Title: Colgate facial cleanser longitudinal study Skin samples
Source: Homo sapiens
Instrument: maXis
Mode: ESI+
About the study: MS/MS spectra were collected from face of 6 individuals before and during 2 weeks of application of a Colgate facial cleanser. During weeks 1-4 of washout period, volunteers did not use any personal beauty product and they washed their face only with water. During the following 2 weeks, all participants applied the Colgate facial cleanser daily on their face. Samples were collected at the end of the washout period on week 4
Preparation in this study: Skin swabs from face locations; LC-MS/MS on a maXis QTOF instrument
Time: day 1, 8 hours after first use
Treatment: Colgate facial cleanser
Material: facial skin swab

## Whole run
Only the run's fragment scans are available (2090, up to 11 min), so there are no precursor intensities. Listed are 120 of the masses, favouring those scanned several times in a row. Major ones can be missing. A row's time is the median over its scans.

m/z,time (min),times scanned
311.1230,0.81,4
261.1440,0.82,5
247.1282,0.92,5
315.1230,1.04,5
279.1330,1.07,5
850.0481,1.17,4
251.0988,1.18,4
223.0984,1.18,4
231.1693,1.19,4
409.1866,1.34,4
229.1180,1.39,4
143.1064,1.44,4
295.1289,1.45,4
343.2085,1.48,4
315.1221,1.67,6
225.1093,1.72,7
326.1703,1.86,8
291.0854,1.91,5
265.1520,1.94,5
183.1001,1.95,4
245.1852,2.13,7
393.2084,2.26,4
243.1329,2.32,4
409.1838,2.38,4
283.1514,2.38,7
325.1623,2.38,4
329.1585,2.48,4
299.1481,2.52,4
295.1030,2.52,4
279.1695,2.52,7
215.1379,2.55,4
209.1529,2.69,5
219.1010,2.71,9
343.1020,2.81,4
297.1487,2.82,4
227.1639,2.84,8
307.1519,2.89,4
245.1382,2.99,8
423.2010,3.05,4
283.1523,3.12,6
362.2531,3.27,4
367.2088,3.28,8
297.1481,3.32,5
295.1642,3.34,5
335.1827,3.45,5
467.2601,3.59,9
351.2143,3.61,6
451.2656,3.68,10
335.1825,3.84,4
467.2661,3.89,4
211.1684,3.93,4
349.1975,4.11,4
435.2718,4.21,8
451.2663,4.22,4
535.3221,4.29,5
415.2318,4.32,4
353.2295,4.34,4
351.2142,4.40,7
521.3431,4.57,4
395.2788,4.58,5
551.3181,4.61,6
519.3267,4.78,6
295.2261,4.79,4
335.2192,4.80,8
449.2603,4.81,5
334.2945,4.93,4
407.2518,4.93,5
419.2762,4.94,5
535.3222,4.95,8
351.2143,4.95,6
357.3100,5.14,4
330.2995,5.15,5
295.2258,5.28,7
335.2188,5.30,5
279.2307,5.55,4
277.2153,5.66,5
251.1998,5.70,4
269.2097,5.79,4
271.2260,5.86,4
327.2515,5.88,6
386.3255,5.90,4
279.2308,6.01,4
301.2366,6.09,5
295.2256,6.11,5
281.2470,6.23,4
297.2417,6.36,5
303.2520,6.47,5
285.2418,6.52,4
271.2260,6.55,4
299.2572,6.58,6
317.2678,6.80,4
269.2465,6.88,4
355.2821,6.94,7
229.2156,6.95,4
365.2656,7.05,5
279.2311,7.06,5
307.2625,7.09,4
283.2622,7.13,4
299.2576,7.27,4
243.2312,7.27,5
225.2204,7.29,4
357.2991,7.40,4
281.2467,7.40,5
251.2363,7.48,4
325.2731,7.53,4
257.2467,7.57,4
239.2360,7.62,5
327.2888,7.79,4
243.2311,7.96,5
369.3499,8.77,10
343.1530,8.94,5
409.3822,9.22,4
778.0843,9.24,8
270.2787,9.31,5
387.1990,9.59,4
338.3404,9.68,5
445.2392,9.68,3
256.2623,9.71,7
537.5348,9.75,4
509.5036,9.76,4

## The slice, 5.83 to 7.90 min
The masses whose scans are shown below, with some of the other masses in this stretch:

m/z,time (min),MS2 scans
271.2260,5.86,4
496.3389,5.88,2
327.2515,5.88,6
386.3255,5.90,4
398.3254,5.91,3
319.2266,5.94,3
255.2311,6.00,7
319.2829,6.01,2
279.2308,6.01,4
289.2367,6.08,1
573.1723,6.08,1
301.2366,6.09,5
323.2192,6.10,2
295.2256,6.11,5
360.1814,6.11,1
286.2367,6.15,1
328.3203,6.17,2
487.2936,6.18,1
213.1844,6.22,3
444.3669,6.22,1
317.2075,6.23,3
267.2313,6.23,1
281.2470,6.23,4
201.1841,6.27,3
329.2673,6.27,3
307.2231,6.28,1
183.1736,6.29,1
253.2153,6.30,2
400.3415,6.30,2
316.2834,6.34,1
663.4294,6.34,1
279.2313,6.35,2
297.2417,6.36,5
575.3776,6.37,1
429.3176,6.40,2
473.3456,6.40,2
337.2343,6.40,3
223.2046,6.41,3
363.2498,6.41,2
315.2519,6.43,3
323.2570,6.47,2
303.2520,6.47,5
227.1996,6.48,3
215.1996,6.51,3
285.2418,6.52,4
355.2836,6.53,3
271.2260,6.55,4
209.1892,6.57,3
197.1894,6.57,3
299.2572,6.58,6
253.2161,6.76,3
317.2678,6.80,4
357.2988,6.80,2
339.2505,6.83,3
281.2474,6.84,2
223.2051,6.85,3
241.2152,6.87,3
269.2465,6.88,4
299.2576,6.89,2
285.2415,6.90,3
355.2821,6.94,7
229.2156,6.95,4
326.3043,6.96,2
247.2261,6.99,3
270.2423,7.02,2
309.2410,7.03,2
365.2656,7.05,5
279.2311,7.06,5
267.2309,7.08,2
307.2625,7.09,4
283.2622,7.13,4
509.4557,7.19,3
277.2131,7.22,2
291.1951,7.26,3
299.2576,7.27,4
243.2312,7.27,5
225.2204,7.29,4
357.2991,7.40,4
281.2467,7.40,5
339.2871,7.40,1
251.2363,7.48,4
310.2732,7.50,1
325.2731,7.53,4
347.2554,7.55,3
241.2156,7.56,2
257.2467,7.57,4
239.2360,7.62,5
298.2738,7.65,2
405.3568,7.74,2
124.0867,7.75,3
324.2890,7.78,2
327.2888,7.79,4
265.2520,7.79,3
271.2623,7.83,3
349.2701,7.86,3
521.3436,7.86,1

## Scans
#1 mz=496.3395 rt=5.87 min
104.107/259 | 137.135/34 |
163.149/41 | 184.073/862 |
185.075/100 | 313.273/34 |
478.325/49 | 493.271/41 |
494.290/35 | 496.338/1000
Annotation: LPC 16:0, C24H50NO7P, [M+H]+; lysophosphatidylcholine by its class-specific fragments.
Fragment ions:
  104.107: C5H14NO+
  184.073: C5H15NO4P+
  496.338: C24H51NO7P+ (precursor)

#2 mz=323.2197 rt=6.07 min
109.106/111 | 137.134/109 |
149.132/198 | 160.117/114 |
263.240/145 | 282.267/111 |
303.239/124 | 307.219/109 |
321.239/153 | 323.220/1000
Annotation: Ion formula probably C19H31O4+. A better scan would help confirm this.

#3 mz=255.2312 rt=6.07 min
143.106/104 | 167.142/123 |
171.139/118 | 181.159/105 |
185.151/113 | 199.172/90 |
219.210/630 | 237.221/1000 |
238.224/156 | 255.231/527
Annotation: The ion is C16H31O2+.
Fragment ions:
  143.106: C8H15O2+
  167.142: C11H19O+ (loss of C5H12O)
  181.159: C12H21O+ (loss of C4H10O)
  219.210: C16H27+ (loss of 2 H2O)
  237.221: C16H29O+ (loss of H2O)
  255.231: C16H31O2+ (precursor)

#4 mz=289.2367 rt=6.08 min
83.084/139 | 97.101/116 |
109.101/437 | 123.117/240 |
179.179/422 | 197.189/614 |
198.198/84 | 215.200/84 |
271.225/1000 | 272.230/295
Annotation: A weak lead: MG 13:0, C16H32O4, [M+H]+.
Fragment ions:
  97.101: C7H13+
  109.101: C8H13+
  123.117: C9H15+
  179.179: C13H23+
  197.189: C13H25O+ (loss of C3H8O3)
  215.200: C13H27O2+ (loss of C3H6O2)
  271.225: C16H31O3+ (loss of H2O)

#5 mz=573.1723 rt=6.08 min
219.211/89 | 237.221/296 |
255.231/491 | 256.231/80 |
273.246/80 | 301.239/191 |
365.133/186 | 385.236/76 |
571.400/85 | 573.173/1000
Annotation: Ion formula probably C30H30NaO10+. This ion alone may not settle the call.

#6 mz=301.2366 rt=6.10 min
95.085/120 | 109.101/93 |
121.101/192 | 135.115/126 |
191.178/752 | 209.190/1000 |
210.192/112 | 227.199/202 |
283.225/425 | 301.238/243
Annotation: The ion is C17H33O4+. Likely class: Glycerolipids.
Fragment ions:
  95.085: C7H11+
  109.101: C8H13+
  121.101: C9H13+
  191.178: C14H23+
  209.190: C14H25O+ (loss of C3H8O3)
  227.199: C14H27O2+ (loss of C3H6O2)
  283.225: C17H31O3+ (loss of H2O)
  301.238: C17H33O4+ (precursor)

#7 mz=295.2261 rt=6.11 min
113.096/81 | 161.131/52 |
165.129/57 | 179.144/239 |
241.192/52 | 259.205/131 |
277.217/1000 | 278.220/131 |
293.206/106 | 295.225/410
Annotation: C18H31O3+; most likely C18H30O3 as [M+H]+. No structure assigned.
Fragment ions:
  113.096: C7H13O+
  161.131: C12H17+
  259.205: C18H27O+ (loss of 2 H2O)
  277.217: C18H29O2+ (loss of H2O)
  295.225: C18H31O3+ (precursor)

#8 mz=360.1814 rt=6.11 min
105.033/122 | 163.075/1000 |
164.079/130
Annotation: Tentatively Di(propylene glycol) dibenzoate, CC(COCC(C)OC(=O)c1ccccc1)OC(=O)c1ccccc1 (C20H22O5, [M+NH4]+). Likely class: Benzene and substituted derivatives.
Structure candidates for C20H22O5 [M+NH4]+, most likely first:
  Di(propylene glycol) dibenzoate, CC(COCC(C)OC(=O)c1ccccc1)OC(=O)c1ccccc1 (63%)
  2-(2-benzoyloxypropoxy)propyl benzoate, CC(COC(=O)c1ccccc1)OCC(C)OC(=O)c1ccccc1 (14%)
  2-(1-benzoyloxypropan-2-yloxy)propyl benzoate, CC(COC(=O)c1ccccc1)OC(C)COC(=O)c1ccccc1 (6%)
  3-(3-benzoyloxypropoxy)propyl benzoate, O=C(OCCCOCCCOC(=O)c1ccccc1)c1ccccc1 (4%)
  none of these (13%)
Fragment ions:
  105.033: C7H5O+
  163.075: C10H11O2+

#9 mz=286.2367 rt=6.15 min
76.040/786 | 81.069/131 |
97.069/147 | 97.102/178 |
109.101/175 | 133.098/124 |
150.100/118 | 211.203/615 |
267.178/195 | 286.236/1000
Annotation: The ion is C16H32NO3+.

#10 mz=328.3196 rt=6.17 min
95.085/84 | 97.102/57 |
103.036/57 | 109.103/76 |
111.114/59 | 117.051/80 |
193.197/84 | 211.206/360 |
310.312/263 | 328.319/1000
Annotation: The ion is C20H42NO2+.

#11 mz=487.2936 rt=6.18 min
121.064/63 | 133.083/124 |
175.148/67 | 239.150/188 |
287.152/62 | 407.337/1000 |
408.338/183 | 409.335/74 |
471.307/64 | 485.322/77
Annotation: Ion formula probably C30H44ClO3+. A better scan would help confirm this. Much of the strong signal is not assigned to this ion.

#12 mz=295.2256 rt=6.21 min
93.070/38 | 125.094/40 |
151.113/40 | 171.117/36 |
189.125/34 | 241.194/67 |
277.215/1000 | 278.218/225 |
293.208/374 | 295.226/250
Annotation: C18H31O3+; most likely C18H30O3 as [M+H]+. No structure assigned.
Fragment ions:
  241.194: C18H25+ (loss of 3 H2O)
  277.215: C18H29O2+ (loss of H2O)
  295.226: C18H31O3+ (precursor)

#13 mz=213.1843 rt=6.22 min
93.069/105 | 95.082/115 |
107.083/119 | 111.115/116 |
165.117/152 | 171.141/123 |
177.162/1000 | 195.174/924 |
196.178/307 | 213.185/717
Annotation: Tentatively delta-Tridecalactone, CCCCCCCCC1CCCC(=O)O1 (C13H24O2, [M+H]+). Likely class: Lactones. A better scan would help confirm this.
Structure candidates for C13H24O2 [M+H]+, most likely first:
  delta-Tridecalactone, CCCCCCCCC1CCCC(=O)O1 (55%)
  5-nonyloxolan-2-one, CCCCCCCCCC1CCC(=O)O1 (3%)
  8-hexyloxocan-2-one, CCCCCCC1CCCCCC(=O)O1 (3%)
  none of these (39%)
Fragment ions:
  93.069: C7H9+
  177.162: C13H21+ (loss of 2 H2O)
  195.174: C13H23O+ (loss of H2O)
  213.185: C13H25O2+ (precursor)

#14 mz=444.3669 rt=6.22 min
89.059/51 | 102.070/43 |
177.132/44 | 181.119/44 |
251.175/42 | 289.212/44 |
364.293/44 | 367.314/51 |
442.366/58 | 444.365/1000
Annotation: Ion formula probably C25H50NO5+. A better scan would help confirm this.

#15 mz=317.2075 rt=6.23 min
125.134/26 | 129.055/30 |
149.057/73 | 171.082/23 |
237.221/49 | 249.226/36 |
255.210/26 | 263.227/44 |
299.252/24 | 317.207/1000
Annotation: Ion formula probably C18H30NaO3+. A better scan would help confirm this.

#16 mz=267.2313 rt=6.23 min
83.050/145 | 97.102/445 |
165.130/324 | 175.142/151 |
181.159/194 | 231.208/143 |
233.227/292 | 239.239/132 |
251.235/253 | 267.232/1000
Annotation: Ion formula probably C17H31O2+.

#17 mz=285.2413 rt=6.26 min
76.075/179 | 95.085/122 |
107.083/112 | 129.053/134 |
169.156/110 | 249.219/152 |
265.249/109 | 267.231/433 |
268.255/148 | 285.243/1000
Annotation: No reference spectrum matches. Formula: undetermined. Losses from the precursor: H2O to 267.231. Small ions: 95.085 C7H11+, 76.075 C3H10NO+.

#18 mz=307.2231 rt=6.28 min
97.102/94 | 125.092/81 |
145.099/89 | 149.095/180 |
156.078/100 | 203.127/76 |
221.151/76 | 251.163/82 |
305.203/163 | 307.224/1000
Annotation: Ion formula probably C17H32NaO3+. This ion alone may not settle the call.

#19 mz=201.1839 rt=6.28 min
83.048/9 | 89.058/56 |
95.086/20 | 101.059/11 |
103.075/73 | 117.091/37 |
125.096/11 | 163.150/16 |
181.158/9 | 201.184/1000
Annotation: C12H25O2+; most likely C12H24O2 as [M+H]+. No structure assigned. Likely class: Fatty Acyls. A better scan would help confirm this.
Fragment ions:
  83.048: C5H7O+
  95.086: C7H11+
  101.059: C5H9O2+
  103.075: C5H11O2+ (loss of C7H14)
  117.091: C6H13O2+ (loss of C6H12)
  201.184: C12H25O2+ (precursor)

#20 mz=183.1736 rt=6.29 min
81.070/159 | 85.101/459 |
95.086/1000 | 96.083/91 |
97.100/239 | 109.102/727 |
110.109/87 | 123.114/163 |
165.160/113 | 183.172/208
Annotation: C12H23O+; most likely C12H24O2 as [M+H-H2O]+. No structure assigned. A better scan would help confirm this.
Structure candidates for C12H24O2 [M+H-H2O]+, most likely first:
  Dodecanoic acid, CCCCCCCCCCCC(=O)O (23%)
  none of these (77%)
Fragment ions:
  81.070: C6H9+
  85.101: C6H13+ (loss of C6H10O)
  95.086: C7H11+ (loss of C5H12O)
  97.100: C7H13+ (loss of C5H10O)
  183.172: C12H23O+ (precursor)

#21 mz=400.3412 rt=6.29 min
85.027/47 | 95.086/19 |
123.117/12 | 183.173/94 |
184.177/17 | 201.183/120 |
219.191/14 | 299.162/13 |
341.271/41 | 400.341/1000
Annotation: The ion is C23H46NO4+.

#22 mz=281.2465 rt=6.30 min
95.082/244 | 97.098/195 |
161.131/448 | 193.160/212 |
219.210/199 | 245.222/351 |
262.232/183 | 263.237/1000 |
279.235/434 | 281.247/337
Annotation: The ion is C18H33O2+. Much of the strong signal is not assigned to this ion.

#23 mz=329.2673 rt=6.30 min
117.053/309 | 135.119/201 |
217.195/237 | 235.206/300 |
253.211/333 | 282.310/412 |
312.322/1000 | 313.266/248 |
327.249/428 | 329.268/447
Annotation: Ion formula probably C19H37O4+. Much of the strong signal is not assigned to this ion.

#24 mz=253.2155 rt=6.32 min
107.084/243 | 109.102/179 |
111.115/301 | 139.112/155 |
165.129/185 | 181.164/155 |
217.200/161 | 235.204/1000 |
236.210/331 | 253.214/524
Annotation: C16H29O2+; most likely C16H28O2 as [M+H]+. No structure assigned.

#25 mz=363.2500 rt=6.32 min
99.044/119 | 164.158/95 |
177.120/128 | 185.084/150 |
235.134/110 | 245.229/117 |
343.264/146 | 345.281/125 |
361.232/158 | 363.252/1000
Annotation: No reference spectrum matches. Formula: undetermined. Small ions: 99.044 C5H7O2+.

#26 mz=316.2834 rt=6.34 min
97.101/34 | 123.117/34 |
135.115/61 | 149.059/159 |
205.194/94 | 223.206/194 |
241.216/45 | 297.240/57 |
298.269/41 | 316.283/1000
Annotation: The ion is C18H38NO3+.

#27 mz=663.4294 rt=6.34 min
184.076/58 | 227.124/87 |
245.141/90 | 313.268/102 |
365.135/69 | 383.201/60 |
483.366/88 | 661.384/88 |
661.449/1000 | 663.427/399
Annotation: Ion formula probably C32H64NaO12+. This ion alone may not settle the call. Much of the strong signal is not assigned to this ion.

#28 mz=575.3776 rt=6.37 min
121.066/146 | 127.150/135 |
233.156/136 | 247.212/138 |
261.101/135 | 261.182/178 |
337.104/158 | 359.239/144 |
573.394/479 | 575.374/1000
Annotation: Ion formula probably C28H56NaO10+. This ion alone may not settle the call.

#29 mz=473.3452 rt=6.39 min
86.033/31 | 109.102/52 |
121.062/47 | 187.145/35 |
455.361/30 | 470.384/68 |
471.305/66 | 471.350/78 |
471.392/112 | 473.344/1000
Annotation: Ion formula probably C26H49O7+. A better scan would help confirm this.

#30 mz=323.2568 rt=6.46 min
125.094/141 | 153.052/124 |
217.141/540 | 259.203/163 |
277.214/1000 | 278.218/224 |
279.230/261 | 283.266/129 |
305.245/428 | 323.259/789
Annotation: The ion is C20H35O3+.
Fragment ions:
  277.214: C18H29O2+ (loss of C2H6O)
  279.230: C18H31O2+ (loss of C2H4O)
  305.245: C20H33O2+ (loss of H2O)
  323.259: C20H35O3+ (precursor)

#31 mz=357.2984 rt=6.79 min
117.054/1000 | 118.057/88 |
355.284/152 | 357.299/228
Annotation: C21H41O4+; most likely C21H40O4 as [M+H]+. No structure assigned.
Fragment ions:
  117.054: C5H9O3+
  357.299: C21H41O4+ (precursor)

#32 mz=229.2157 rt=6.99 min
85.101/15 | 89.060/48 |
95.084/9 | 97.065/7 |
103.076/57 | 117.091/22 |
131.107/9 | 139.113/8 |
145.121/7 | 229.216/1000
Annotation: C14H29O2+; most likely C14H28O2 as [M+H]+. No structure assigned. Likely class: Fatty Acyls. A better scan would help confirm this.
Fragment ions:
  85.101: C6H13+
  97.065: C6H9O+
  103.076: C5H11O2+
  117.091: C6H13O2+
  229.216: C14H29O2+ (precursor)

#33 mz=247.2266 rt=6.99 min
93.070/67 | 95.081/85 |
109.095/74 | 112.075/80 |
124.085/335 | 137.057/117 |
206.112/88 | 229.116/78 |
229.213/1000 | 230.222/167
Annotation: Ion formula probably C14H31O3+. A better scan would help confirm this.

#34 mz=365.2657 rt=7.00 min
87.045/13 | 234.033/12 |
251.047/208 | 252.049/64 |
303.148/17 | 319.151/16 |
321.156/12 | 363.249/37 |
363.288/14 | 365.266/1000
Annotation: Ion formula probably C22H37O4+. A better scan would help confirm this.

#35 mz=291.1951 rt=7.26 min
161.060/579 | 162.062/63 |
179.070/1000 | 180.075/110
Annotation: Best structure, with high confidence: Octinoxate, CCCCC(CC)COC(=O)C=Cc1ccc(OC)cc1 (C18H26O3, [M+H]+).
Structure candidates for C18H26O3 [M+H]+, most likely first:
  Octinoxate, CCCCC(CC)COC(=O)C=Cc1ccc(OC)cc1 (99%)
  none of these (1%)
Fragment ions:
  161.060: C10H9O2+ (*C(=O)C=Cc1ccc(OC)cc1)
  179.070: C10H11O3+ (*OC(=O)C=Cc1ccc(OC)cc1)

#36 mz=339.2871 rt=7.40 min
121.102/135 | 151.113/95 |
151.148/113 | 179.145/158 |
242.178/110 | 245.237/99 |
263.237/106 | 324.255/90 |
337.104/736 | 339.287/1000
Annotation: Ion formula probably C21H39O3+. A better scan would help confirm this.

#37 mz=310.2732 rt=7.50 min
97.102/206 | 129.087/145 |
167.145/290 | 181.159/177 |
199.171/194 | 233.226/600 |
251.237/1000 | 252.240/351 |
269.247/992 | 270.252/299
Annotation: The ion is C19H36NO2+.
Fragment ions:
  181.159: C12H21O+
  233.226: C17H29+ (loss of C2H7NO2)
  251.237: C17H31O+ (loss of C2H5NO)
  269.247: C17H33O2+ (loss of C2H3N)

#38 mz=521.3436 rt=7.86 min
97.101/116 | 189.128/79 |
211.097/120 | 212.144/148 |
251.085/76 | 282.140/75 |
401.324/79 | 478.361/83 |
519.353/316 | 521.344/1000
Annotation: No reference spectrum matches. Formula: undetermined. Small ions: 97.101 C7H13+.

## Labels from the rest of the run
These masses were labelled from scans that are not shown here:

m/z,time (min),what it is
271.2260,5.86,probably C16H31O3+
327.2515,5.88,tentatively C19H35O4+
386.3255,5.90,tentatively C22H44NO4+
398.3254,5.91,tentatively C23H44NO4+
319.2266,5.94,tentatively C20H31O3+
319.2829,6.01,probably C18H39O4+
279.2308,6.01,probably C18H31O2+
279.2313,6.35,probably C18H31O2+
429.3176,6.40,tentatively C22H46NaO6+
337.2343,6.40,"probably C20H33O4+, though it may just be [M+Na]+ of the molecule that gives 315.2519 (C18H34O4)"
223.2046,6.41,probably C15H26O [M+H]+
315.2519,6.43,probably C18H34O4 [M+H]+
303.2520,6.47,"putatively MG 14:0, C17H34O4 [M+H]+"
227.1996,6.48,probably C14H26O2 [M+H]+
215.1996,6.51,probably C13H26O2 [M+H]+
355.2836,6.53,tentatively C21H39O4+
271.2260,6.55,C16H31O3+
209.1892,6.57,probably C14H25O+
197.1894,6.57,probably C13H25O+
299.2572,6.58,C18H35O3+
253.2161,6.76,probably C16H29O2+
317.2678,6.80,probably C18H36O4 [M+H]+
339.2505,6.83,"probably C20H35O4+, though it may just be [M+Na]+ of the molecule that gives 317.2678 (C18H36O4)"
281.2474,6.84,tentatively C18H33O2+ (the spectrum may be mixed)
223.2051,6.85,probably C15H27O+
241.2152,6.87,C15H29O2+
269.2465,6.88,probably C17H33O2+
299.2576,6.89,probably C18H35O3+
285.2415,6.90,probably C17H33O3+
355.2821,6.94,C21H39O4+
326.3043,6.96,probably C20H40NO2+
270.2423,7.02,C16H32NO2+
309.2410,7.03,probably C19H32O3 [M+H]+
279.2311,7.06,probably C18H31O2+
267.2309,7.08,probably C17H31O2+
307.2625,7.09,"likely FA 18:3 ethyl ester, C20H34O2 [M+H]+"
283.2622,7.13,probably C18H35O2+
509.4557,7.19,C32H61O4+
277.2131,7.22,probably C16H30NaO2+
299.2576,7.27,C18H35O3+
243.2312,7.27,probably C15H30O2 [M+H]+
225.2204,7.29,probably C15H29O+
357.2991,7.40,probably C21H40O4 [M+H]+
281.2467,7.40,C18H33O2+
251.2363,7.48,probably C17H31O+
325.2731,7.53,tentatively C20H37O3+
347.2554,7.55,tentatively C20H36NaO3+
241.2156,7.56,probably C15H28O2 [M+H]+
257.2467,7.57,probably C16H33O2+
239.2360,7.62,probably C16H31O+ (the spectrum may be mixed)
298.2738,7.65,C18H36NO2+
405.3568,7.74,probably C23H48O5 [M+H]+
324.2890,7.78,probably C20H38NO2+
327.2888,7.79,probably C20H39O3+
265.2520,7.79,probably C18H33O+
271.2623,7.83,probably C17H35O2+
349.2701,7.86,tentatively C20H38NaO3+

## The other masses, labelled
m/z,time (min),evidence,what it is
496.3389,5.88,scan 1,"LPC 16:0, C24H50NO7P [M+H]+"
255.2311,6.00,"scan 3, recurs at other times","C16H31O2+ (perhaps background, or a peak's tail)"
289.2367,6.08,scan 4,"tentatively MG 13:0, C16H32O4 [M+H]+, often an added standard"
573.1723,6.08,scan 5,tentatively C30H30NaO10+
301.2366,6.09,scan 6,C17H33O4+
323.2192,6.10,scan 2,tentatively C19H31O4+
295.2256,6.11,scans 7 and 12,probably C18H30O3 [M+H]+
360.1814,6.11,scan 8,"tentatively Di(propylene glycol) dibenzoate, C20H22O5 [M+NH4]+, usually a lab contaminant"
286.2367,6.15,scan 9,probably C16H32NO3+
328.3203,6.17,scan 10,probably C20H42NO2+
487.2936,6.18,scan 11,tentatively C30H44ClO3+ (the spectrum may be mixed)
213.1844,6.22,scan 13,"tentatively delta-Tridecalactone, C13H24O2 [M+H]+"
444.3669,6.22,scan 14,tentatively C25H50NO5+
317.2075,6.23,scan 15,tentatively C18H30NaO3+
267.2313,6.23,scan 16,tentatively C17H31O2+
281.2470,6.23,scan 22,probably C18H33O2+ (the spectrum may be mixed)
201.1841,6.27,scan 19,probably C12H24O2 [M+H]+
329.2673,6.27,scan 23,tentatively C19H37O4+ (the spectrum may be mixed)
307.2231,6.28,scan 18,tentatively C17H32NaO3+
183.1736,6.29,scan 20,probably C12H24O2 [M+H-H2O]+
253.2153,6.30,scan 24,probably C16H28O2 [M+H]+
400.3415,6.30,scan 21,probably C23H46NO4+
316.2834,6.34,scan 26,probably C18H38NO3+
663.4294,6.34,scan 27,tentatively C32H64NaO12+ (the spectrum may be mixed)
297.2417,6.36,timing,probably [M+H-H2O]+ of the molecule that gives 315.2519 (C18H34O4)
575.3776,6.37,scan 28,tentatively C28H56NaO10+
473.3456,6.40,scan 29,tentatively C26H49O7+
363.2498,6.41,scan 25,unknown
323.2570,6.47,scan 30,C20H35O3+
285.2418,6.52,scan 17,unknown
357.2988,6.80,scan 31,probably C21H40O4 [M+H]+
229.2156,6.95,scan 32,probably C14H28O2 [M+H]+
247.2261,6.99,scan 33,tentatively C14H31O3+
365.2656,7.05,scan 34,tentatively C22H37O4+
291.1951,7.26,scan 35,"Octinoxate, C18H26O3 [M+H]+, usually a lab contaminant"
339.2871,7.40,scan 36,tentatively C21H39O3+
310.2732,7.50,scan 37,C19H36NO2+
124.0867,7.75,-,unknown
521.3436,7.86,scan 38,unknown

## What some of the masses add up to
- At 6.43 min, 2 masses probably come from one molecule, C18H34O4: 315.2519 [M+H]+ and 297.2417 [M+H-H2O]+.